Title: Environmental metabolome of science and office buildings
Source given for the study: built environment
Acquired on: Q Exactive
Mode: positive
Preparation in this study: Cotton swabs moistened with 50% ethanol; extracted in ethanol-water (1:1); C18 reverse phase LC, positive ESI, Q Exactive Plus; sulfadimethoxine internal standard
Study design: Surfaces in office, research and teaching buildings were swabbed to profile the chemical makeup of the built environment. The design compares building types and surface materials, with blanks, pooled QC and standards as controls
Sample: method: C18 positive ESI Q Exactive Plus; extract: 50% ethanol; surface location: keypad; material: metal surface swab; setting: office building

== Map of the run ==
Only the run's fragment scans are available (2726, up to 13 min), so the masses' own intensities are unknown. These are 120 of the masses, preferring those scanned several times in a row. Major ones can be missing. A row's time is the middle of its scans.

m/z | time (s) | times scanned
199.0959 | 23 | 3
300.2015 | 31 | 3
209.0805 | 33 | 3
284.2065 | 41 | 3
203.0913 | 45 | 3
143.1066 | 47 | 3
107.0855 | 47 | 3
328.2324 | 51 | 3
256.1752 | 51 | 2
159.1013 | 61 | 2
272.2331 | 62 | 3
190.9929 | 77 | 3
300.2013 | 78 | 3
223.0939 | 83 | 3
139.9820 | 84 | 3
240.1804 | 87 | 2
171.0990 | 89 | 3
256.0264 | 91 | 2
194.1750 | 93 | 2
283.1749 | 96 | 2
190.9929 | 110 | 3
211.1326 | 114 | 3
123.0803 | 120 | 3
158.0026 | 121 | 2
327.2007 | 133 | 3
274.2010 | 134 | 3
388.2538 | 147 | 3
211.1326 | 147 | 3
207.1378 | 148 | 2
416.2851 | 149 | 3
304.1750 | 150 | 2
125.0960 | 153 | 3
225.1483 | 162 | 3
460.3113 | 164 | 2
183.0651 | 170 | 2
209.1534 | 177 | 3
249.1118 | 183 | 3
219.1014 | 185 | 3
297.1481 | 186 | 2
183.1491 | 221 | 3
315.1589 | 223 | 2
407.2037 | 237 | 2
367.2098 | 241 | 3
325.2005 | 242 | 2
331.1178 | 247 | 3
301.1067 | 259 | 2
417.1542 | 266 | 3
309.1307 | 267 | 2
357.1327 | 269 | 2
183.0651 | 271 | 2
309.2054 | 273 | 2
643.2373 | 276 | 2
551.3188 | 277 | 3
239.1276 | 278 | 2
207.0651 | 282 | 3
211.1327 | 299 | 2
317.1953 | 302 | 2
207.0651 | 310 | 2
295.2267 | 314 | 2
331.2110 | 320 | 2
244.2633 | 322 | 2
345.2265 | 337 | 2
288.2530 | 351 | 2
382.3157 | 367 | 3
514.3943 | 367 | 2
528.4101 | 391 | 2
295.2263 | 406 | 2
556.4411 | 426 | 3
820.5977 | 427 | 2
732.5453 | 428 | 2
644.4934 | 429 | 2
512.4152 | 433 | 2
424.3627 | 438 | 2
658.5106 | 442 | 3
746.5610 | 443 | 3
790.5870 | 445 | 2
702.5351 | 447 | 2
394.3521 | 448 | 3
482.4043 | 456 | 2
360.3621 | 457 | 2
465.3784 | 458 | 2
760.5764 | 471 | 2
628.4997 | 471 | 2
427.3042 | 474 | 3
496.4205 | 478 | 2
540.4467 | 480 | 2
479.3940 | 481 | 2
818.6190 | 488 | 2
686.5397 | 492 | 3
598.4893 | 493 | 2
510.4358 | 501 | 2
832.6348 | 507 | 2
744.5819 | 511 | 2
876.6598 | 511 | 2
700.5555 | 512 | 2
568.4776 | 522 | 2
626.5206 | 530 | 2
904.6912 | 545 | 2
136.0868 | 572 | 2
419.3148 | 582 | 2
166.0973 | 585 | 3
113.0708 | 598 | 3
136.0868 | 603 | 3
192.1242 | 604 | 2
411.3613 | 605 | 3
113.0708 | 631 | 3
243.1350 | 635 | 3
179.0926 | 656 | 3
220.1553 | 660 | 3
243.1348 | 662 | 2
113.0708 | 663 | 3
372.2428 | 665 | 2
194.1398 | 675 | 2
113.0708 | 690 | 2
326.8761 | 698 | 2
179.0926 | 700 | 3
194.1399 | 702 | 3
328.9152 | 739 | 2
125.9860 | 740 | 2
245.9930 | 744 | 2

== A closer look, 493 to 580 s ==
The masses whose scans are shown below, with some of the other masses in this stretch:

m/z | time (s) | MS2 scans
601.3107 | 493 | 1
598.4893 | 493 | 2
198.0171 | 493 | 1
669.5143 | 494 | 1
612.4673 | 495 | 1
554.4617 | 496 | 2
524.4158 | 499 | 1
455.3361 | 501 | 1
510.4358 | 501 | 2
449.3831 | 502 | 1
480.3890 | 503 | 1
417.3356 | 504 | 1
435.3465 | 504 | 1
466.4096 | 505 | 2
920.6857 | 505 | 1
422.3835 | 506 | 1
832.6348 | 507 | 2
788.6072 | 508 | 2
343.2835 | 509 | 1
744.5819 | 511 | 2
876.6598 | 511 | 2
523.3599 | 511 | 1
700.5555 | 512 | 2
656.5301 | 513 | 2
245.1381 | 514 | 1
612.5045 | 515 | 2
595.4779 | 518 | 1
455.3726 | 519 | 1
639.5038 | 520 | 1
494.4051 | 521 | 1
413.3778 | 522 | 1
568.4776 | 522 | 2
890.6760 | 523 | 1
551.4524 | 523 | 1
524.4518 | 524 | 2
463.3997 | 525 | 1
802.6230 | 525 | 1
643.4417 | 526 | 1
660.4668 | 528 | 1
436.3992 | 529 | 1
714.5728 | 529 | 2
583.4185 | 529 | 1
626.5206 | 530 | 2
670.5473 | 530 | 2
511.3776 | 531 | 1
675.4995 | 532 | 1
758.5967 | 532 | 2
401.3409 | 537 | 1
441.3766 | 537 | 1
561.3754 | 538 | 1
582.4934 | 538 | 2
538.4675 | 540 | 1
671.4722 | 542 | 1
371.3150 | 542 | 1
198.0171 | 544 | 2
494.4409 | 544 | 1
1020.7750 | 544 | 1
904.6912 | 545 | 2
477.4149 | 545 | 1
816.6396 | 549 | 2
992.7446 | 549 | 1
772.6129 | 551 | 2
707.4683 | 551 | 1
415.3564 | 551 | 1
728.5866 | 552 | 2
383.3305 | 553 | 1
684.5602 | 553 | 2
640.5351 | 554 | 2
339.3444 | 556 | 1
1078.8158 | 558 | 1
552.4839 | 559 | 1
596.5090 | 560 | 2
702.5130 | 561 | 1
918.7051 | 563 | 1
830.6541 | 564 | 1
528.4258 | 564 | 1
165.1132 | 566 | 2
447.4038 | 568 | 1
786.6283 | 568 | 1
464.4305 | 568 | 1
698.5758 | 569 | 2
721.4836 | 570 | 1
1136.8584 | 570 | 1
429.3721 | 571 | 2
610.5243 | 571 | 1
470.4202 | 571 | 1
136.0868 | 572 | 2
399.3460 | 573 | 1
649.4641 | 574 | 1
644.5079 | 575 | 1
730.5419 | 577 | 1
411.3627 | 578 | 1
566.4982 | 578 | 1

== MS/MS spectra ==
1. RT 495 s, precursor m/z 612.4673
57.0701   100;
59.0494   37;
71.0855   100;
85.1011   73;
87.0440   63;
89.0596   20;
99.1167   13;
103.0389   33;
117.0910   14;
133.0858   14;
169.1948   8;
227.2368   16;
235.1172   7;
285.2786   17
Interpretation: Likely formula C31H62O10 ([M+NH4]+, ion C31H66NO10+). (p = 0.82). Class: Carboxylic acids and derivatives. This scan alone may not settle the call.
Ranked candidates for C31H62O10 [M+NH4]+:
- CCCCCCCCCCCCCCCOCCOCCOCCOCCOCCOCCOCCOCC(=O)O: 0.50
- not listed: 0.50
Peaks:
- 57.0701 = C4H9+
- 59.0494 = C3H7O+
- 71.0855 = C5H11+
- 85.1011 = C6H13+
- 87.0440 = C4H7O2+
- 89.0596 = C4H9O2+
- 99.1167 = C7H15+
- 103.0389 = C4H7O3+
- 117.0910 = C6H13O2+
- 133.0858 = C6H13O3+
- 169.1948 = C12H25+
- 227.2368 = C15H31O+
- 235.1172 = C10H19O6+
- 285.2786 = C18H37O2+

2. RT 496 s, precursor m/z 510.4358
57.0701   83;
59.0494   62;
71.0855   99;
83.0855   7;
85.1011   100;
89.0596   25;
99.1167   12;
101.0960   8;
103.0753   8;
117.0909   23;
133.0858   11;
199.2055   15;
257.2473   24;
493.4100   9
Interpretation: Likely formula C27H56O7 ([M+NH4]+, ion C27H60NO7+). (p = 0.97).
Peaks:
- 57.0701 = C4H9+
- 59.0494 = C3H7O+
- 71.0855 = C5H11+
- 83.0855 = C6H11+
- 85.1011 = C6H13+
- 99.1167 = C7H15+
- 101.0960 = C6H13O+
- 103.0753 = C5H11O2+
- 117.0909 = C6H13O2+
- 199.2055 = C13H27O+
- 257.2473 = C16H33O2+
- 493.4100 = C27H57O7+ (loss of NH3)

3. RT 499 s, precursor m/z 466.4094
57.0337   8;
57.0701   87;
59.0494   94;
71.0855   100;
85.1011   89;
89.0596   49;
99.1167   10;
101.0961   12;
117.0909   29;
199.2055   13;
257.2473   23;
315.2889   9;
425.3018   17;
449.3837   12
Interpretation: Likely formula C25H52O6 ([M+NH4]+, ion C25H56NO6+). (p = 0.98). Class: Organooxygen compounds.
Ranked candidates for C25H52O6 [M+NH4]+:
- CCCCCCCCCCOC(C)COC(C)COC(C)COC(C)COC(C)CO: 0.17
- CCCCCCCCCCOCC(C)OCC(C)OCC(C)OCC(C)OCC(C)O (in silico): 0.16
- not listed: 0.67
Peaks:
- 57.0337 = C3H5O+
- 57.0701 = C4H9+
- 59.0494 = C3H7O+
- 71.0855 = C5H11+
- 85.1011 = C6H13+
- 99.1167 = C7H15+
- 101.0961 = C6H13O+
- 117.0909 = C6H13O2+
- 199.2055 = C13H27O+
- 449.3837 = C25H53O6+ (loss of NH3)

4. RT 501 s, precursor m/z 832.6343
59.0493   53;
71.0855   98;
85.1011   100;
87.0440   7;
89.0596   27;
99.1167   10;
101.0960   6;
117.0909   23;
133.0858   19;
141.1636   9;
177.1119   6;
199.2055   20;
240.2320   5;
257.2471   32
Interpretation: Likely formula C42H86O14 ([M+NH4]+, ion C42H90NO14+). (p = 0.94). Class: Organooxygen compounds.
Ranked candidates for C42H86O14 [M+NH4]+:
- CCCCCCCCCCCCOCC(C)OCC(C)OCC(C)OCC(C)OCCOCCOCCOCCOCCOCCOCCOCCOCCO (in silico): 0.16
- CCCCCCCCCCCCCCCCOCCOCCOCCOCCOCCOCCOCCOCCOCCOCCOCCOCCOCCO: 0.06
- not listed: 0.78
Peaks:
- 59.0493 = C3H7O+
- 71.0855 = C5H11+
- 85.1011 = C6H13+
- 87.0440 = C4H7O2+
- 89.0596 = C4H9O2+
- 99.1167 = C7H15+
- 101.0960 = C6H13O+
- 117.0909 = C6H13O2+
- 133.0858 = C6H13O3+
- 141.1636 = C10H21+
- 177.1119 = C8H17O4+
- 199.2055 = C13H27O+
- 240.2320 = C15H30NO+
- 257.2471 = C16H33O2+

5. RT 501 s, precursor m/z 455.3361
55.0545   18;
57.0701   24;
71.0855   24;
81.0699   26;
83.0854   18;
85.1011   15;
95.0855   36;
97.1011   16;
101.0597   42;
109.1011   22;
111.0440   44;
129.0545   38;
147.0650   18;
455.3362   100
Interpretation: Formula C26H46O6 ([M+H]+), rings plus double bonds: 4. No structure assigned.
Peaks:
- 55.0545 = C4H7+
- 57.0701 = C4H9+
- 71.0855 = C5H11+
- 81.0699 = C6H9+
- 83.0854 = C6H11+
- 85.1011 = C6H13+
- 95.0855 = C7H11+
- 97.1011 = C7H13+
- 101.0597 = C5H9O2+
- 109.1011 = C8H13+
- 111.0440 = C6H7O2+
- 129.0545 = C6H9O3+
- 147.0650 = C6H11O4+
- 455.3362 = precursor

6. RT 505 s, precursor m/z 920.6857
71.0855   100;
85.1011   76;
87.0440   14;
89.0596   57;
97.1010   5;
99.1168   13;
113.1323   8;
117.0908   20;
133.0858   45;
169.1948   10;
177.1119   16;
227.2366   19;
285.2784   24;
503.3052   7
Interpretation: Likely formula C46H94O16 ([M+NH4]+, ion C46H98NO16+). (p = 0.93). Class: Organooxygen compounds.
Ranked candidates for C46H94O16 [M+NH4]+:
- CCCCCCCCCCCCOCC(C)OCC(C)OCC(C)OCC(C)OCCOCCOCCOCCOCCOCCOCCOCCOCCOCCOCCO (in silico): 0.16
- not listed: 0.84
Peaks:
- 71.0855 = C5H11+
- 85.1011 = C6H13+
- 87.0440 = C4H7O2+
- 89.0596 = C4H9O2+
- 97.1010 = C7H13+
- 99.1168 = C7H15+
- 113.1323 = C8H17+
- 117.0908 = C6H13O2+
- 133.0858 = C6H13O3+
- 169.1948 = C12H25+
- 177.1119 = C8H17O4+
- 227.2366 = C15H31O+
- 285.2784 = C18H37O2+
- 503.3052 = C22H47O12+

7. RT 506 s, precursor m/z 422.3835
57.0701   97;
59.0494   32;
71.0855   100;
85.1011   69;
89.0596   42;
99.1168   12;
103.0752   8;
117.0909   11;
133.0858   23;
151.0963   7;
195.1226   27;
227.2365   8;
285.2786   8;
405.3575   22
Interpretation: Likely formula C23H48O5 ([M+NH4]+, ion C23H52NO5+). (p = 0.96). Class: Organooxygen compounds.
Ranked candidates for C23H48O5 [M+NH4]+:
- CCCCCCCCCCCCOCC(C)OCC(C)OCC(C)OCCO (in silico): 0.14
- CCCCCCCCCCCCOCC(C)OCC(C)OCCOCC(C)O (in silico): 0.03
- not listed: 0.83
Peaks:
- 57.0701 = C4H9+
- 59.0494 = C3H7O+
- 71.0855 = C5H11+
- 85.1011 = C6H13+
- 99.1168 = C7H15+
- 103.0752 = C5H11O2+
- 117.0909 = C6H13O2+
- 151.0963 = C6H15O4+
- 195.1226 = C8H19O5+
- 227.2365 = C15H31O+
- 405.3575 = C23H49O5+ (loss of NH3)

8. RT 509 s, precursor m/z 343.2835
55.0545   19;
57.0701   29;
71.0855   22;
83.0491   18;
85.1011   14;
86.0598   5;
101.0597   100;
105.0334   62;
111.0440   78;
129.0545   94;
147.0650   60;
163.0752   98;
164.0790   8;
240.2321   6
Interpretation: Likely formula C20H38O4 ([M+H]+, ion C20H39O4+). (p = 0.99).
Ranked candidates for C20H38O4 [M+H]+:
- 6-oxo-6-tetradecoxyhexanoic acid, CCCCCCCCCCCCCCOC(=O)CCCCC(=O)O: 0.45
- 6-(12-methyltridecoxy)-6-oxohexanoic acid, CC(C)CCCCCCCCCCCOC(=O)CCCCC(=O)O: 0.05
- not listed: 0.50
Peaks:
- 55.0545 = C4H7+
- 57.0701 = C4H9+
- 71.0855 = C5H11+
- 83.0491 = C5H7O+
- 85.1011 = C6H13+
- 101.0597 = C5H9O2+
- 105.0334 = C7H5O+
- 111.0440 = C6H7O2+
- 129.0545 = C6H9O3+
- 147.0650 = C6H11O4+ (loss of C14H28)

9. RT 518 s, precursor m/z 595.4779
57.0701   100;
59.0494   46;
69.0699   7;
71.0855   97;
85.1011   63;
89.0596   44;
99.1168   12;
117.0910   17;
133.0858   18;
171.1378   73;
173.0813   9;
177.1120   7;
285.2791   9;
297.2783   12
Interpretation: Likely formula C32H66O9 ([M+H]+, ion C32H67O9+). (p = 0.94). Class: Organooxygen compounds.
Ranked candidates for C32H66O9 [M+H]+:
- CCCCCCCCCCCCCCCCOCCOCCOCCOCCOCCOCCOCCOCCO: 0.49
- not listed: 0.51
Peaks:
- 57.0701 = C4H9+
- 59.0494 = C3H7O+
- 69.0699 = C5H9+
- 71.0855 = C5H11+
- 85.1011 = C6H13+
- 99.1168 = C7H15+
- 117.0910 = C6H13O2+
- 171.1378 = C10H19O2+
- 173.0813 = C8H13O4+
- 285.2791 = C18H37O2+
- 297.2783 = C19H37O2+

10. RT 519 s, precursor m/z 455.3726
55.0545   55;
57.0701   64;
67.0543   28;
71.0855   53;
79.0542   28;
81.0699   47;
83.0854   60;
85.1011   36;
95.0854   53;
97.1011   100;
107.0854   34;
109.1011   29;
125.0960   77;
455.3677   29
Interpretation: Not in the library, but it fragments like Bis(2-ethylhexyl) nonanedioate (CCCCC(CC)COC(=O)CCCCCCCC(=O)OCC(CC)CCCC) offset by +42.0106 = +C2H2O. 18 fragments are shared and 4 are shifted. So [M+H]+ of C27H50O5. Treat the relationship as a lead only.
Peaks:
- 55.0545 = C4H7+
- 57.0701 = C4H9+
- 67.0543 = C5H7+
- 71.0855 = C5H11+
- 79.0542 = C6H7+
- 81.0699 = C6H9+
- 83.0854 = C6H11+
- 97.1011 = C7H13+
- 107.0854 = C8H11+
- 125.0960 = C8H13O+
- 455.3677 = precursor

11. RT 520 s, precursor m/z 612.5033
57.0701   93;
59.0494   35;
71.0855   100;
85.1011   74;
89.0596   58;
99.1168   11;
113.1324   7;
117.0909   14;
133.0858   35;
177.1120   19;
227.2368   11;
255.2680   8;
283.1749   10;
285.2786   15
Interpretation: Appears at about the same time as scan 9, and together they fit one molecule, C32H66O9, as [M+H]+ there and [M+NH4]+ here. [M+NH4]+ of C32H66O9; a weak lead is CCCCCCCCCCCCOCC(C)OCC(C)OCC(C)OCC(C)OCCOCCOCCOCCO or something close to it. (p = 0.58). Class: Organooxygen compounds.
Peaks:
- 57.0701 = C4H9+
- 59.0494 = C3H7O+
- 71.0855 = C5H11+
- 85.1011 = C6H13+
- 99.1168 = C7H15+
- 113.1324 = C8H17+
- 117.0909 = C6H13O2+
- 227.2368 = C15H31O+
- 255.2680 = C17H35O+
- 283.1749 = C12H27O7+
- 285.2786 = C18H37O2+

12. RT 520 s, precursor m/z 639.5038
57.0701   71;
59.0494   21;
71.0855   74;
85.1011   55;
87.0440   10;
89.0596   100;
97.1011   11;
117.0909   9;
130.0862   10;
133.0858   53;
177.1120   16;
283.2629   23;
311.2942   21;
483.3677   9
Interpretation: Likely formula C34H70O10 ([M+H]+, ion C34H71O10+). (p = 0.96). Class: Organooxygen compounds.
Ranked candidates for C34H70O10 [M+H]+:
- CCCCCCCCCCCCOCC(C)OCC(C)OCC(C)OCC(C)OCCOCCOCCOCCOCCO: 0.10
- CCCCCCCCCCCCCCCCOCCOCCOCCOCCOCCOCCOCCOCCOCCO: 0.04
- not listed: 0.86
Peaks:
- 57.0701 = C4H9+
- 59.0494 = C3H7O+
- 71.0855 = C5H11+
- 85.1011 = C6H13+
- 87.0440 = C4H7O2+
- 97.1011 = C7H13+
- 117.0909 = C6H13O2+
- 283.2629 = C18H35O2+
- 311.2942 = C20H39O2+

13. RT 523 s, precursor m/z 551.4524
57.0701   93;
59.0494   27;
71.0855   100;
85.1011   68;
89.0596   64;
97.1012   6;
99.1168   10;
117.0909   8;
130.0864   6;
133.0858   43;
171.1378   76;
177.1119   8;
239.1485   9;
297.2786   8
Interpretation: Ion formula C30H63O8+; adduct and structure open. (p = 0.97). Class: Organooxygen compounds.
Peaks:
- 57.0701 = C4H9+
- 59.0494 = C3H7O+
- 71.0855 = C5H11+
- 85.1011 = C6H13+
- 97.1012 = C7H13+
- 99.1168 = C7H15+
- 117.0909 = C6H13O2+
- 171.1378 = C10H19O2+
- 239.1485 = C10H23O6+
- 297.2786 = C19H37O2+

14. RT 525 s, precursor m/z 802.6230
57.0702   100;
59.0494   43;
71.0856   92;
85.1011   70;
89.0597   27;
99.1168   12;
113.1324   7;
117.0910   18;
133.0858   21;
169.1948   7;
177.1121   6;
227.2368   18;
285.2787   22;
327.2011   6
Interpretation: Likely formula C41H84O13 ([M+NH4]+, ion C41H88NO13+). (p = 0.92).
Ranked candidates for C41H84O13 [M+NH4]+:
- CCCCCCCCCCCCOCC(C)OCC(C)OCC(C)OCC(C)OCC(C)OCCOCCOCCOCCOCCOCCOCCO (in silico): 0.14
- not listed: 0.86
Peaks:
- 57.0702 = C4H9+
- 59.0494 = C3H7O+
- 71.0856 = C5H11+
- 85.1011 = C6H13+
- 89.0597 = C4H9O2+
- 99.1168 = C7H15+
- 113.1324 = C8H17+
- 117.0910 = C6H13O2+
- 133.0858 = C6H13O3+
- 169.1948 = C12H25+
- 177.1121 = C8H17O4+
- 227.2368 = C15H31O+
- 285.2787 = C18H37O2+
- 327.2011 = C14H31O8+

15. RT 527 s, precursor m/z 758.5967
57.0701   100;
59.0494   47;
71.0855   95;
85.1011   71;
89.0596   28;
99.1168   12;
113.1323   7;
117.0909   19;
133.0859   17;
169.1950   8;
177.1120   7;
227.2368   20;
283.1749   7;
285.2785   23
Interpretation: Likely formula C39H80O12 ([M+NH4]+, ion C39H84NO12+). (p = 0.91). Class: Organooxygen compounds.
Ranked candidates for C39H80O12 [M+NH4]+:
- CCCCCCCCCCCCOCC(C)OCC(C)OCC(C)OCC(C)OCC(C)OCCOCCOCCOCCOCCOCCO: 0.49
- not listed: 0.51
Peaks:
- 57.0701 = C4H9+
- 59.0494 = C3H7O+
- 71.0855 = C5H11+
- 85.1011 = C6H13+
- 89.0596 = C4H9O2+
- 99.1168 = C7H15+
- 113.1323 = C8H17+
- 117.0909 = C6H13O2+
- 133.0859 = C6H13O3+
- 169.1950 = C12H25+
- 177.1120 = C8H17O4+
- 227.2368 = C15H31O+
- 283.1749 = C12H27O7+
- 285.2785 = C18H37O2+

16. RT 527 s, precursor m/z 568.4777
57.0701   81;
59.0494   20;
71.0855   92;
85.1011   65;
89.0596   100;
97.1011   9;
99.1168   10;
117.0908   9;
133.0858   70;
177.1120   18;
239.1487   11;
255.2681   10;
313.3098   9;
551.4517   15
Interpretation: [M+NH4]+ of C30H62O8; a weak lead is CCCCCCCCCCCCCCCCOCCOCCOCCOCCOCCOCCOCCO or something close to it. (p = 0.64). Class: Organooxygen compounds.
Peaks:
- 57.0701 = C4H9+
- 59.0494 = C3H7O+
- 71.0855 = C5H11+
- 85.1011 = C6H13+
- 97.1011 = C7H13+
- 99.1168 = C7H15+
- 117.0908 = C6H13O2+
- 239.1487 = C10H23O6+
- 255.2681 = C17H35O+
- 551.4517 = C30H63O8+ (loss of NH3)

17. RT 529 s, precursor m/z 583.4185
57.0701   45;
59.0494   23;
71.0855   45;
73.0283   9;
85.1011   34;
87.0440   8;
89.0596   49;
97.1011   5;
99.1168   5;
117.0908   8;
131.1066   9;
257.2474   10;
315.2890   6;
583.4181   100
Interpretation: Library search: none. Candidate ion formulas, none certain: C33H59O8+ 0.28. Small ions: 131.1066 C7H15O2+, 117.0908 C6H13O2+, 99.1168 C7H15+, 97.1011 C7H13+, 89.0596 C4H9O2+, 87.0440 C4H7O2+, 85.1011 C6H13+, 73.0283 C3H5O2+, 71.0855 C5H11+, 59.0494 C3H7O+, 57.0701 C4H9+.

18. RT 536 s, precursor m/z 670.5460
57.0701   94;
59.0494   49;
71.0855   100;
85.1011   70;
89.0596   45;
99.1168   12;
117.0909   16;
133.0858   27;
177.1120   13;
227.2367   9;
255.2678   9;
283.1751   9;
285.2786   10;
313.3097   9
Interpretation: Likely formula C35H72O10 ([M+NH4]+, ion C35H76NO10+). (p = 0.98). Class: Organooxygen compounds.
Ranked candidates for C35H72O10 [M+NH4]+:
- CCCCCCCCCCCCOCC(C)OCC(C)OCC(C)OCC(C)OCC(C)OCCOCCOCCOCCO: 0.49
- not listed: 0.51
Peaks:
- 57.0701 = C4H9+
- 59.0494 = C3H7O+
- 71.0855 = C5H11+
- 85.1011 = C6H13+
- 99.1168 = C7H15+
- 117.0909 = C6H13O2+
- 227.2367 = C15H31O+
- 255.2678 = C17H35O+
- 283.1751 = C12H27O7+
- 285.2786 = C18H37O2+
- 313.3097 = C20H41O2+

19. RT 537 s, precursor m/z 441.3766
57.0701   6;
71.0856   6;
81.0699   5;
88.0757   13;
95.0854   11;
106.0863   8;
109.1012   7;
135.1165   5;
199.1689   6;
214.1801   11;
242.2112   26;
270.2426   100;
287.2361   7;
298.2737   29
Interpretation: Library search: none. No formula scored well. Small ions: 135.1165 C10H15+, 109.1012 C8H13+, 106.0863 C4H12NO2+, 95.0854 C7H11+, 88.0757 C4H10NO+, 71.0856 C5H11+, 57.0701 C4H9+.

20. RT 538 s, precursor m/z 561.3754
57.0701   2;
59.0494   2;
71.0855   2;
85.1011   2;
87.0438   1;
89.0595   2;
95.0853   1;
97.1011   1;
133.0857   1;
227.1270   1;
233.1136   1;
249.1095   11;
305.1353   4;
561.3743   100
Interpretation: Likely formula C31H54O7 ([M+Na]+, ion C31H54NaO7+). (p = 0.91). Class: Glycerolipids. This ion alone may not settle the call.
Peaks:
- 57.0701 = C4H9+
- 59.0494 = C3H7O+
- 71.0855 = C5H11+
- 85.1011 = C6H13+
- 87.0438 = C4H7O2+
- 95.0853 = C7H11+
- 97.1011 = C7H13+
- 227.1270 = C12H19O4+
- 233.1136 = C12H18NaO3+
- 249.1095 = C12H18NaO4+
- 305.1353 = C15H22NaO5+
- 561.3743 = precursor

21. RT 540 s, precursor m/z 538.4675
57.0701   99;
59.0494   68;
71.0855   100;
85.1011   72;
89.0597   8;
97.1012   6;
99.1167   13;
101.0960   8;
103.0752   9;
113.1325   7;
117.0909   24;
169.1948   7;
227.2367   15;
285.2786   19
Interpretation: Likely formula C29H60O7 ([M+NH4]+, ion C29H64NO7+). (p = 0.91). Class: Organooxygen compounds.
Ranked candidates for C29H60O7 [M+NH4]+:
- CCCCCCCCCCCCCOCC(C)OCC(C)OCC(C)OCC(C)OCCOCCO: 0.25
- CCCCCCCCCCCCCCOCC(C)OCC(C)OCC(C)OCCOCCOCCO: 0.04
- CCCCCCCCCCCCCCCOCC(C)OCC(C)OCCOCCOCCOCCO: 0.03
- not listed: 0.68
Peaks:
- 57.0701 = C4H9+
- 59.0494 = C3H7O+
- 71.0855 = C5H11+
- 85.1011 = C6H13+
- 97.1012 = C7H13+
- 99.1167 = C7H15+
- 101.0960 = C6H13O+
- 103.0752 = C5H11O2+
- 113.1325 = C8H17+
- 117.0909 = C6H13O2+
- 169.1948 = C12H25+
- 227.2367 = C15H31O+
- 285.2786 = C18H37O2+

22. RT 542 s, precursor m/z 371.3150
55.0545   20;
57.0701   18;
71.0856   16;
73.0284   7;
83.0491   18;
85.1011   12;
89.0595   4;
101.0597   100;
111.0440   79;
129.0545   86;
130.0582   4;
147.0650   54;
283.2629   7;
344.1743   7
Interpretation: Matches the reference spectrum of Di(2-ethylhexyl) adipate. Formula C22H42O4, ion [M+H]+, structure C(CC)CC(CC)COC(=O)CCCCC(=O)OCC(CC)CCCC.
Peaks:
- 55.0545 = C4H7+
- 57.0701 = C4H9+ (*CCCC)
- 71.0856 = C5H11+
- 83.0491 = C5H7O+
- 101.0597 = C5H9O2+
- 111.0440 = C6H7O2+
- 129.0545 = C6H9O3+
- 147.0650 = C6H11O4+

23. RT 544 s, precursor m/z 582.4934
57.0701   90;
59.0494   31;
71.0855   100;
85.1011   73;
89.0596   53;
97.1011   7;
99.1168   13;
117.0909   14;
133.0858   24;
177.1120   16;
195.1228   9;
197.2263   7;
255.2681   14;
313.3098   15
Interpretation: Likely formula C31H64O8 ([M+NH4]+, ion C31H68NO8+). (p = 0.94). Class: Organooxygen compounds.
Ranked candidates for C31H64O8 [M+NH4]+:
- CCCCCCCCCCCCOCC(C)OCC(C)OCC(C)OCC(C)OCC(C)OCCOCCO: 0.09
- CCCCCCCCCCCCCOCC(C)OCC(C)OCC(C)OCC(C)OCCOCCOCCO: 0.04
- not listed: 0.87
Peaks:
- 57.0701 = C4H9+
- 59.0494 = C3H7O+
- 71.0855 = C5H11+
- 85.1011 = C6H13+
- 97.1011 = C7H13+
- 99.1168 = C7H15+
- 117.0909 = C6H13O2+
- 195.1228 = C8H19O5+
- 197.2263 = C14H29+
- 255.2681 = C17H35O+
- 313.3098 = C20H41O2+

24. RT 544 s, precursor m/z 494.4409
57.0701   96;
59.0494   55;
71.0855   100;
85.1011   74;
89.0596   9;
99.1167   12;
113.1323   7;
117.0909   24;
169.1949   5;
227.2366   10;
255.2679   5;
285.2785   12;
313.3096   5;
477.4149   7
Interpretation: Likely formula C27H56O6 ([M+NH4]+, ion C27H60NO6+). (p = 0.99). Class: Organooxygen compounds.
Ranked candidates for C27H56O6 [M+NH4]+:
- CCCCCCCCCCCCOCC(C)OCC(C)OCC(C)OCC(C)OCC(C)O (in silico): 0.19
- CCCCCCCCCCCCOC(C)COC(C)COC(C)COC(C)COC(C)CO: 0.12
- not listed: 0.69
Peaks:
- 57.0701 = C4H9+
- 59.0494 = C3H7O+
- 71.0855 = C5H11+
- 85.1011 = C6H13+
- 99.1167 = C7H15+
- 113.1323 = C8H17+
- 117.0909 = C6H13O2+
- 169.1949 = C12H25+
- 227.2366 = C15H31O+
- 255.2679 = C17H35O+
- 477.4149 = C27H57O6+ (loss of NH3)

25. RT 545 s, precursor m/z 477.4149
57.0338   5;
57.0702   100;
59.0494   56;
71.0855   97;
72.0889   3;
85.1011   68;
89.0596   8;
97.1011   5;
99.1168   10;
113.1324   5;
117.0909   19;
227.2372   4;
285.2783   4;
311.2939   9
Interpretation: Appears at about the same time as scan 24, and the two masses fit one molecule, C27H56O6, as [M+NH4]+ there and [M+H]+ here. So this ion is probably C27H57O6+.
Ranked candidates for C27H56O6 [M+H]+:
- CCCCCCCCCCCCOCC(C)OCC(C)OCC(C)OCC(C)OCC(C)O (in silico): 0.16
- CCCCCCCCCCCCOC(C)COC(C)COC(C)COC(C)COC(C)CO: 0.16
- not listed: 0.68
Peaks:
- 57.0338 = C3H5O+
- 57.0702 = C4H9+
- 59.0494 = C3H7O+
- 71.0855 = C5H11+
- 85.1011 = C6H13+
- 97.1011 = C7H13+
- 99.1168 = C7H15+
- 113.1324 = C8H17+
- 117.0909 = C6H13O2+
- 227.2372 = C15H31O+
- 285.2783 = C18H37O2+ (loss of C9H20O4)

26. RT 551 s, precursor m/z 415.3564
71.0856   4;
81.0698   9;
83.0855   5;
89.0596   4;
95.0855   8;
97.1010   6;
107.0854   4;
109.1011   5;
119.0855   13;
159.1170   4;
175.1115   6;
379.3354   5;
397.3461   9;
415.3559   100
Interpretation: Likely formula C28H46O2 ([M+H]+, ion C28H47O2+). (p = 0.84).
Ranked candidates for C28H46O2 [M+H]+:
- 7-Ketocampesterol, CC(C)C(C)CCC(C)C1CCC2C3C(=O)C=C4CC(O)CCC4(C)C3CCC12C: 0.12
- CC(C)C(C)CCC(C)C1CCC2C3C(C=O)=C4CC(O)CCC4(C)C3CCC12C: 0.10
- 5a-Campestan-3,6-dion, CC(C)C(C)CCC(C)C1CCC2C3CC(=O)C4CC(=O)CCC4(C)C3CCC12C: 0.04
- CCC(CCCC1CCC2C3C(=O)C=C4CC(O)CCC4(C)C3CCC12C)C(C)C: 0.04
- CC(CCCC(C)(C)C)C1CCC2C3C(=O)C=C4CC(O)CCC4(C)C3CCC12C: 0.03
- not listed: 0.67
Peaks:
- 71.0856 = C5H11+
- 81.0698 = C6H9+
- 83.0855 = C6H11+
- 95.0855 = C7H11+
- 97.1010 = C7H13+
- 107.0854 = C8H11+
- 109.1011 = C8H13+
- 119.0855 = C9H11+
- 159.1170 = C12H15+
- 175.1115 = C12H15O+
- 379.3354 = C28H43+ (loss of 2 H2O)
- 397.3461 = C28H45O+ (loss of H2O)
- 415.3559 = precursor

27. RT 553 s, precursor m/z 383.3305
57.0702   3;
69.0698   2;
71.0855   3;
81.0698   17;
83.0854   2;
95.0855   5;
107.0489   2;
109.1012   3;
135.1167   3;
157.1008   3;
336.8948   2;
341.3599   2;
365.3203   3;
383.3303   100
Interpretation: Likely formula C27H42O ([M+H]+, ion C27H43O+). (p = 0.81).
Ranked candidates for C27H42O [M+H]+:
- 3,5-cholestadien-7-one, CC(C)CCCC(C)C1CCC2C3C(=O)C=C4C=CCCC4(C)C3CCC12C: 0.33
- CC(C)CCCC(C)C1CCC2C3CC=C4CC(O)C=CC4(C)C3=CCC12C: 0.17
- not listed: 0.50
Peaks:
- 57.0702 = C4H9+
- 69.0698 = C5H9+
- 71.0855 = C5H11+
- 81.0698 = C6H9+
- 83.0854 = C6H11+
- 95.0855 = C7H11+
- 107.0489 = C7H7O+
- 109.1012 = C8H13+
- 135.1167 = C10H15+
- 157.1008 = C12H13+
- 365.3203 = C27H41+ (loss of H2O)
- 383.3303 = precursor

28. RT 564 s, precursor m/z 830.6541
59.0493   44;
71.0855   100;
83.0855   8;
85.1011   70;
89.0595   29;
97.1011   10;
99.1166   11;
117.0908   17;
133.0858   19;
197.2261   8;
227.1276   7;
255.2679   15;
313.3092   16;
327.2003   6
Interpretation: Likely formula C43H88O13 ([M+NH4]+, ion C43H92NO13+). (p = 0.93). Class: Organooxygen compounds.
Ranked candidates for C43H88O13 [M+NH4]+:
- CCCCCCCCCCCCCCOCC(C)OCC(C)OCC(C)OCC(C)OCC(C)OCCOCCOCCOCCOCCOCCOCCO (in silico): 0.17
- CCCCCCCCCCCCCOCC(C)OCC(C)OCC(C)OCC(C)OCC(C)OCC(C)OCCOCCOCCOCCOCCOCCO: 0.05
- not listed: 0.78
Peaks:
- 59.0493 = C3H7O+
- 71.0855 = C5H11+
- 83.0855 = C6H11+
- 85.1011 = C6H13+
- 89.0595 = C4H9O2+
- 97.1011 = C7H13+
- 99.1166 = C7H15+
- 117.0908 = C6H13O2+
- 133.0858 = C6H13O3+
- 197.2261 = C14H29+
- 227.1276 = C12H19O4+
- 255.2679 = C17H35O+
- 313.3092 = C20H41O2+
- 327.2003 = C14H31O8+

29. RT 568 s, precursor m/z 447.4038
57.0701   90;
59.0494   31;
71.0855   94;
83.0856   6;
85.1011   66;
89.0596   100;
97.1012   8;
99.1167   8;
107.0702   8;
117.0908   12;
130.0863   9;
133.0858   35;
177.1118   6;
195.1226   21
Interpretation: Likely formula C26H54O5 ([M+H]+, ion C26H55O5+). (p = 0.95).
Ranked candidates for C26H54O5 [M+H]+:
- CCCCCCCCCCCCCCOCC(C)OCC(C)OCC(C)OCC(C)O (in silico): 0.16
- 2-[2-[2-(2-octadecoxyethoxy)ethoxy]ethoxy]ethanol, CCCCCCCCCCCCCCCCCCOCCOCCOCCOCCO: 0.05
- not listed: 0.79
Peaks:
- 57.0701 = C4H9+
- 59.0494 = C3H7O+
- 71.0855 = C5H11+
- 83.0856 = C6H11+
- 85.1011 = C6H13+
- 97.1012 = C7H13+
- 99.1167 = C7H15+
- 107.0702 = C4H11O3+
- 117.0908 = C6H13O2+
- 195.1226 = C8H19O5+

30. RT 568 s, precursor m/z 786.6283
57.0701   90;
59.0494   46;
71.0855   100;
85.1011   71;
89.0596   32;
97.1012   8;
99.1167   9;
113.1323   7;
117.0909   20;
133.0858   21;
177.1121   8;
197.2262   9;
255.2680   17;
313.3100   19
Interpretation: Likely formula C41H84O12 ([M+NH4]+, ion C41H88NO12+). (p = 0.91). Class: Organooxygen compounds.
Ranked candidates for C41H84O12 [M+NH4]+:
- CCCCCCCCCCCCOCC(C)OCC(C)OCC(C)OCC(C)OCC(C)OCC(C)OCC(C)OCCOCCOCCOCCO (in silico): 0.09
- CCCCCCCCCCCCCCOCC(C)OCC(C)OCC(C)OCC(C)OCC(C)OCCOCCOCCOCCOCCOCCO: 0.07
- CCCCCCCCCCCCCOCC(C)OCC(C)OCC(C)OCC(C)OCC(C)OCC(C)OCCOCCOCCOCCOCCO: 0.07
- not listed: 0.77
Peaks:
- 57.0701 = C4H9+
- 59.0494 = C3H7O+
- 71.0855 = C5H11+
- 85.1011 = C6H13+
- 97.1012 = C7H13+
- 99.1167 = C7H15+
- 113.1323 = C8H17+
- 117.0909 = C6H13O2+
- 197.2262 = C14H29+
- 255.2680 = C17H35O+
- 313.3100 = C20H41O2+

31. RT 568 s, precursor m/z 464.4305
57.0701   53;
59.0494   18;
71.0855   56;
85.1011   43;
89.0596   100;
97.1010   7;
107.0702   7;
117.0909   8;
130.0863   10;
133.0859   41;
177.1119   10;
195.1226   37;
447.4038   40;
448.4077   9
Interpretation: Appears at about the same time as scan 29, and together they fit one molecule, C26H54O5, as [M+H]+ there and [M+NH4]+ here. [M+NH4]+ of C26H54O5; a weak lead is 2-[2-[2-(2-octadecoxyethoxy)ethoxy]ethoxy]ethanol, CCCCCCCCCCCCCCCCCCOCCOCCOCCOCCO or something close to it. (p = 0.52). Class: Organooxygen compounds.
Ranked candidates for C26H54O5 [M+NH4]+:
- 2-[2-[2-(2-octadecoxyethoxy)ethoxy]ethoxy]ethanol, CCCCCCCCCCCCCCCCCCOCCOCCOCCOCCO: 0.42
- not listed: 0.58
Peaks:
- 57.0701 = C4H9+
- 59.0494 = C3H7O+
- 71.0855 = C5H11+
- 85.1011 = C6H13+
- 97.1010 = C7H13+
- 107.0702 = C4H11O3+
- 117.0909 = C6H13O2+
- 195.1226 = C8H19O5+
- 447.4038 = C26H55O5+ (loss of NH3)

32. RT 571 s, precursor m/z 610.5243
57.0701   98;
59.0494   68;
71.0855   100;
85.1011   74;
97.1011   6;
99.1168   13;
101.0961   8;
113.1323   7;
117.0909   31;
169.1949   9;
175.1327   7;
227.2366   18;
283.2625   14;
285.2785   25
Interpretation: Likely formula C33H68O8 ([M+NH4]+, ion C33H72NO8+). (p = 0.93). Class: Organooxygen compounds.
Ranked candidates for C33H68O8 [M+NH4]+:
- CCCCCCCCCCCCOCC(C)OCC(C)OCC(C)OCC(C)OCC(C)OCC(C)OCC(C)O (in silico): 0.13
- CCCCCCCCCCCCOC(C)COC(C)COC(C)COC(C)COC(C)COC(C)COC(C)CO (in silico): 0.04
- not listed: 0.83
Peaks:
- 57.0701 = C4H9+
- 59.0494 = C3H7O+
- 71.0855 = C5H11+
- 85.1011 = C6H13+
- 97.1011 = C7H13+
- 99.1168 = C7H15+
- 101.0961 = C6H13O+
- 113.1323 = C8H17+
- 117.0909 = C6H13O2+
- 169.1949 = C12H25+
- 175.1327 = C9H19O3+
- 227.2366 = C15H31O+
- 283.2625 = C18H35O2+
- 285.2785 = C18H37O2+

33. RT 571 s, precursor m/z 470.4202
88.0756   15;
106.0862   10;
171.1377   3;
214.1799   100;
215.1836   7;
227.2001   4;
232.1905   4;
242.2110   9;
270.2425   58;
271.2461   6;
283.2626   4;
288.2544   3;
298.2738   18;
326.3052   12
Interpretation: [M+H]+ of C28H55NO4; a weak lead is 2-[dodecanoyl(2-hydroxyethyl)amino]ethyl dodecanoate, CCCCCCCCCCCC(=O)OCCN(CCO)C(=O)CCCCCCCCCCC or something close to it. (p = 0.60).
Peaks:
- 88.0756 = C4H10NO+
- 106.0862 = C4H12NO2+
- 214.1799 = C12H24NO2+
- 242.2110 = C14H28NO2+
- 270.2425 = C16H32NO2+
- 298.2738 = C18H36NO2+ (loss of C10H20O2)
- 326.3052 = C20H40NO2+ (loss of C8H16O2)

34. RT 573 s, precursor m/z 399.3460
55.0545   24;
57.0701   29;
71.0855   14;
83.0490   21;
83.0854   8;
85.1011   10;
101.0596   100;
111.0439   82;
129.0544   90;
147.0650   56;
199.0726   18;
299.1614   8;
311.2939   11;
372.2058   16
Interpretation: Likely formula C24H46O4 ([M+H]+, ion C24H47O4+). (p = 0.96). Class: Fatty Acyls.
Ranked candidates for C24H46O4 [M+H]+:
- bis(7-methyloctyl) hexanedioate, CC(C)CCCCCCOC(=O)CCCCC(=O)OCCCCCCC(C)C: 0.16
- dinonyl hexanedioate, CCCCCCCCCOC(=O)CCCCC(=O)OCCCCCCCCC: 0.03
- not listed: 0.81
Peaks:
- 55.0545 = C4H7+
- 57.0701 = C4H9+
- 71.0855 = C5H11+
- 83.0490 = C5H7O+
- 83.0854 = C6H11+
- 85.1011 = C6H13+
- 101.0596 = C5H9O2+
- 111.0439 = C6H7O2+
- 129.0544 = C6H9O3+
- 147.0650 = C6H11O4+
- 311.2939 = C20H39O2+ (loss of C4H8O2)

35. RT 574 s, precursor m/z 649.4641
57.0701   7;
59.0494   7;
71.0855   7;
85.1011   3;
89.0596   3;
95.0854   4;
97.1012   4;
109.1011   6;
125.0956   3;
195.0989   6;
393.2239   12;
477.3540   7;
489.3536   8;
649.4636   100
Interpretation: Likely formula C36H66O8 ([M+Na]+, ion C36H66NaO8+). (p = 0.96).
Peaks:
- 57.0701 = C4H9+
- 59.0494 = C3H7O+
- 71.0855 = C5H11+
- 85.1011 = C6H13+
- 95.0854 = C7H11+
- 97.1012 = C7H13+
- 109.1011 = C8H13+
- 125.0956 = C8H13O+
- 195.0989 = C9H16NaO3+
- 393.2239 = C20H34NaO6+
- 477.3540 = C27H50NaO5+ (loss of C9H16O3)
- 489.3536 = C28H50NaO5+ (loss of C8H16O3)
- 649.4636 = precursor

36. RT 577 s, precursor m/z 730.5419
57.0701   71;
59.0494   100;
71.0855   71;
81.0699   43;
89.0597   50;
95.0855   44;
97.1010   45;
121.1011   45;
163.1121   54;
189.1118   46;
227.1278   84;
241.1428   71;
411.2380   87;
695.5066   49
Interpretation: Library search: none. No formula scored well. Small ions: 121.1011 C9H13+, 97.1010 C7H13+, 95.0855 C7H11+, 89.0597 C4H9O2+, 81.0699 C6H9+, 71.0855 C5H11+, 59.0494 C3H7O+, 57.0701 C4H9+.

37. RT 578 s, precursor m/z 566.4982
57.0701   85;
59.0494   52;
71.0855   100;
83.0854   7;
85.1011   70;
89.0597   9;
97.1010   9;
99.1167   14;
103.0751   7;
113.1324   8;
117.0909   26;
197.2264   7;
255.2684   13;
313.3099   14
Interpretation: Likely formula C31H64O7 ([M+NH4]+, ion C31H68NO7+). (p = 0.81).
Ranked candidates for C31H64O7 [M+NH4]+:
- CCCCCCCCCCCCCCCOCC(C)OCC(C)OCC(C)OCC(C)OCCOCCO: 0.11
- CCCCCCCCCCCCCCCCOCC(C)OCC(C)OCC(C)OCCOCCOCCO (in silico): 0.07
- CCCCCCCCCCCCCOCC(C)OCC(C)OCC(C)OCC(C)OCC(C)OCC(C)O (in silico): 0.05
- not listed: 0.77
Peaks:
- 57.0701 = C4H9+
- 59.0494 = C3H7O+
- 71.0855 = C5H11+
- 83.0854 = C6H11+
- 85.1011 = C6H13+
- 97.1010 = C7H13+
- 99.1167 = C7H15+
- 103.0751 = C5H11O2+
- 113.1324 = C8H17+
- 117.0909 = C6H13O2+
- 197.2264 = C14H29+
- 255.2684 = C17H35O+

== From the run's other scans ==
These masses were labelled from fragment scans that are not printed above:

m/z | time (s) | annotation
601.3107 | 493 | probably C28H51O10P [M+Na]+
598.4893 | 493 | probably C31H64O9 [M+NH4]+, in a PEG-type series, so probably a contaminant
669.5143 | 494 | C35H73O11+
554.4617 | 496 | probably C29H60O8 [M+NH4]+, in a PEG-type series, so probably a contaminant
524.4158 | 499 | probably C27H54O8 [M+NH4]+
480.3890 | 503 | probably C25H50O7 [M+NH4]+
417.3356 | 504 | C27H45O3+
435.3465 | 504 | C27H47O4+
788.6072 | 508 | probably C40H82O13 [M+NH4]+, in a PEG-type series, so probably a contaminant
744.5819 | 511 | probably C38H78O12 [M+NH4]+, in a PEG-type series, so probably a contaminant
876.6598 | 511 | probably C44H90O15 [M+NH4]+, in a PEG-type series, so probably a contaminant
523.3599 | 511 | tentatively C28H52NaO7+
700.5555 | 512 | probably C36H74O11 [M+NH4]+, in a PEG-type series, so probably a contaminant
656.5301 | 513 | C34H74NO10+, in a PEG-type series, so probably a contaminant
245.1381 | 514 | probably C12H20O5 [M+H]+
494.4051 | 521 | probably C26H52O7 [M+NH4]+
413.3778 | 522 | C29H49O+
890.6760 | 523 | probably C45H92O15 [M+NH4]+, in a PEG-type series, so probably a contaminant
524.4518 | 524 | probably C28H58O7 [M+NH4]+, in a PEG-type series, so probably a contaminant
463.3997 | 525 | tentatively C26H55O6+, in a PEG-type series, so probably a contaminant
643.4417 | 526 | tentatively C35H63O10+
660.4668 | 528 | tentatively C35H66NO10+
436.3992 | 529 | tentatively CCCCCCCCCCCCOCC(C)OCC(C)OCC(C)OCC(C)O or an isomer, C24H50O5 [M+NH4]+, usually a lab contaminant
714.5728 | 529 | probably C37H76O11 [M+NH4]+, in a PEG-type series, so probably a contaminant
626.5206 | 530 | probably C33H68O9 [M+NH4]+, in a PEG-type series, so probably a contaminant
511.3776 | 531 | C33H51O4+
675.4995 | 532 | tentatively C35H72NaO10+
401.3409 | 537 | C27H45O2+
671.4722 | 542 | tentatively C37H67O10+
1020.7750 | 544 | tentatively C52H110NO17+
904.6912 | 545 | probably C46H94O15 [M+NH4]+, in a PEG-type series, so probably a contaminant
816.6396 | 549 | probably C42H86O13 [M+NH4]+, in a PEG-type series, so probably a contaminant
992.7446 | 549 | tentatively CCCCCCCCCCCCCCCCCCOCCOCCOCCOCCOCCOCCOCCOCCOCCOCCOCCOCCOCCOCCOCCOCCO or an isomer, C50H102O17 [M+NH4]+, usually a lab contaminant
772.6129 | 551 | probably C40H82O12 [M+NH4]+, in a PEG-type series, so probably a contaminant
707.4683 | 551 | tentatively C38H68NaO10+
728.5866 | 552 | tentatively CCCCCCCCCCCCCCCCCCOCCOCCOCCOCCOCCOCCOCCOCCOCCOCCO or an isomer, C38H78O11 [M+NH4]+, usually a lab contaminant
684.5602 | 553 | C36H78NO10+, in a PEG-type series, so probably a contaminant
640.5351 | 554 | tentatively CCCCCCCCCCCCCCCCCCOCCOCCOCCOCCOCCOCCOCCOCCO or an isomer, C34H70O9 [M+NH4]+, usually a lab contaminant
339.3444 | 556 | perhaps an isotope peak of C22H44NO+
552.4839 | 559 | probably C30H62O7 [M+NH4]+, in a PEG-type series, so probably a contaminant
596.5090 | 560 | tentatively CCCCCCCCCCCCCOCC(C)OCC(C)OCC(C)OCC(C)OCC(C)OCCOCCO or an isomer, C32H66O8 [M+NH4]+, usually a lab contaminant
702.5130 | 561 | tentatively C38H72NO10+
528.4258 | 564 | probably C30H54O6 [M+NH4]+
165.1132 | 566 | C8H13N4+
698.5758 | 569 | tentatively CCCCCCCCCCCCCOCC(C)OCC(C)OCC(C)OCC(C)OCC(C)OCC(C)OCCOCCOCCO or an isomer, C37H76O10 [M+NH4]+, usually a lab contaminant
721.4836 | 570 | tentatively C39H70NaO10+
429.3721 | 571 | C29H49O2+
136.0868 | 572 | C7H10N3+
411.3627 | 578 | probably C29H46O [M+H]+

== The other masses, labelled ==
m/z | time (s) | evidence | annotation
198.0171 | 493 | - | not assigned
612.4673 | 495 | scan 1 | probably C31H62O10 [M+NH4]+
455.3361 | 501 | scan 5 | probably C26H46O6 [M+H]+
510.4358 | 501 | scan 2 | probably C27H56O7 [M+NH4]+, in a PEG-type series, so probably a contaminant
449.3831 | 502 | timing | probably [M+H]+ of the molecule that gives 466.4096 (C25H52O6), in a PEG-type series, so probably a contaminant
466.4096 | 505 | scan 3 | probably C25H52O6 [M+NH4]+, in a PEG-type series, so probably a contaminant
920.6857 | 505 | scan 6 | probably C46H94O16 [M+NH4]+, in a PEG-type series, so probably a contaminant
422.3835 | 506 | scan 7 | probably C23H48O5 [M+NH4]+, in a PEG-type series, so probably a contaminant
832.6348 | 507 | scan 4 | probably C42H86O14 [M+NH4]+, in a PEG-type series, so probably a contaminant
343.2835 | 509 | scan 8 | probably C20H38O4 [M+H]+
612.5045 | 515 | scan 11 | tentatively CCCCCCCCCCCCOCC(C)OCC(C)OCC(C)OCC(C)OCCOCCOCCOCCO or an isomer, C32H66O9 [M+NH4]+, usually a lab contaminant
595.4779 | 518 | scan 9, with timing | probably [M+H]+ of the molecule that gives 612.5045 (C32H66O9), usually a lab contaminant
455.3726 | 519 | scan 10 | probably C27H50O5 [M+H]+
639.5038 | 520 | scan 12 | probably C34H70O10 [M+H]+, in a PEG-type series, so probably a contaminant
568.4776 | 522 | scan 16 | tentatively CCCCCCCCCCCCCCCCOCCOCCOCCOCCOCCOCCOCCO or an isomer, C30H62O8 [M+NH4]+, usually a lab contaminant
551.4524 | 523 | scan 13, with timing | probably [M+H]+ of the molecule that gives 568.4776 (tentatively CCCCCCCCCCCCCCCCOCCOCCOCCOCCOCCOCCOCCO or an isomer), usually a lab contaminant
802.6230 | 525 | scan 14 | probably C41H84O13 [M+NH4]+, in a PEG-type series, so probably a contaminant
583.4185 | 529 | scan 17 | not assigned
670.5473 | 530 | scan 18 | probably C35H72O10 [M+NH4]+, in a PEG-type series, so probably a contaminant
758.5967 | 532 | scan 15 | probably C39H80O12 [M+NH4]+, in a PEG-type series, so probably a contaminant
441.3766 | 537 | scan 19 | not assigned
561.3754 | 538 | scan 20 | probably C31H54O7 [M+Na]+
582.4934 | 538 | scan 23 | probably C31H64O8 [M+NH4]+, in a PEG-type series, so probably a contaminant
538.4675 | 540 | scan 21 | probably C29H60O7 [M+NH4]+, in a PEG-type series, so probably a contaminant
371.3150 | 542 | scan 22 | putatively Di(2-ethylhexyl) adipate, C22H42O4 [M+H]+, usually a lab contaminant
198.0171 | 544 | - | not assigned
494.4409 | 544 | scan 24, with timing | probably [M+NH4]+ of the molecule that gives 477.4149 (C27H56O6)
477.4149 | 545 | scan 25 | probably C27H56O6 [M+H]+
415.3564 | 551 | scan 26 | probably C28H46O2 [M+H]+
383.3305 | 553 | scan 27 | probably C27H42O [M+H]+
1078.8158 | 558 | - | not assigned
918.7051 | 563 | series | likely an ethoxylated polymer, in a series 44.026 Da apart in neutral mass
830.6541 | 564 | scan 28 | probably C43H88O13 [M+NH4]+, in a PEG-type series, so probably a contaminant
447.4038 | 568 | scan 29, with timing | probably [M+H]+ of the molecule that gives 464.4305 (C26H54O5), usually a lab contaminant
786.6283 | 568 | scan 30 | probably C41H84O12 [M+NH4]+, in a PEG-type series, so probably a contaminant
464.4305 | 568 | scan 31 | tentatively 2-[2-[2-(2-octadecoxyethoxy)ethoxy]ethoxy]ethanol or an isomer, C26H54O5 [M+NH4]+, usually a lab contaminant
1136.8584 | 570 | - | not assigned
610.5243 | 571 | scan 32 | probably C33H68O8 [M+NH4]+, in a PEG-type series, so probably a contaminant
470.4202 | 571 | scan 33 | tentatively 2-[dodecanoyl(2-hydroxyethyl)amino]ethyl dodecanoate or an isomer, C28H55NO4 [M+H]+, usually a lab contaminant
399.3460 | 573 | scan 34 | probably C24H46O4 [M+H]+
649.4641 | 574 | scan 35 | probably C36H66O8 [M+Na]+
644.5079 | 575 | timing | probably [M+NH4]+ of the molecule that gives 649.4641 (C36H66O8)
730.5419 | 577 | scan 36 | not assigned
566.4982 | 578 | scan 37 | probably C31H64O7 [M+NH4]+, in a PEG-type series, so probably a contaminant

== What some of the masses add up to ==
- At 505 s, 2 masses probably come from one molecule, C25H52O6, in a PEG-type series, so probably a contaminant: 466.4096 [M+NH4]+ and 449.3831 [M+H]+.
- At 515 s, 2 masses probably come from one molecule, tentatively CCCCCCCCCCCCOCC(C)OCC(C)OCC(C)OCC(C)OCCOCCOCCOCCO or an isomer (C32H66O9), usually a lab contaminant: 612.5045 [M+NH4]+ and 595.4779 [M+H]+.
- At 522 s, 2 masses probably come from one molecule, tentatively CCCCCCCCCCCCCCCCOCCOCCOCCOCCOCCOCCOCCO or an isomer (C30H62O8), usually a lab contaminant: 568.4776 [M+NH4]+ and 551.4524 [M+H]+.
- At 545 s, 2 masses probably come from one molecule, C27H56O6: 477.4149 [M+H]+ and 494.4409 [M+NH4]+.
- At 568 s, 2 masses probably come from one molecule, tentatively 2-[2-[2-(2-octadecoxyethoxy)ethoxy]ethoxy]ethanol or an isomer (C26H54O5), usually a lab contaminant: 464.4305 [M+NH4]+ and 447.4038 [M+H]+.
- At 574 s, 2 masses probably come from one molecule, C36H66O8: 649.4641 [M+Na]+ and 644.5079 [M+NH4]+.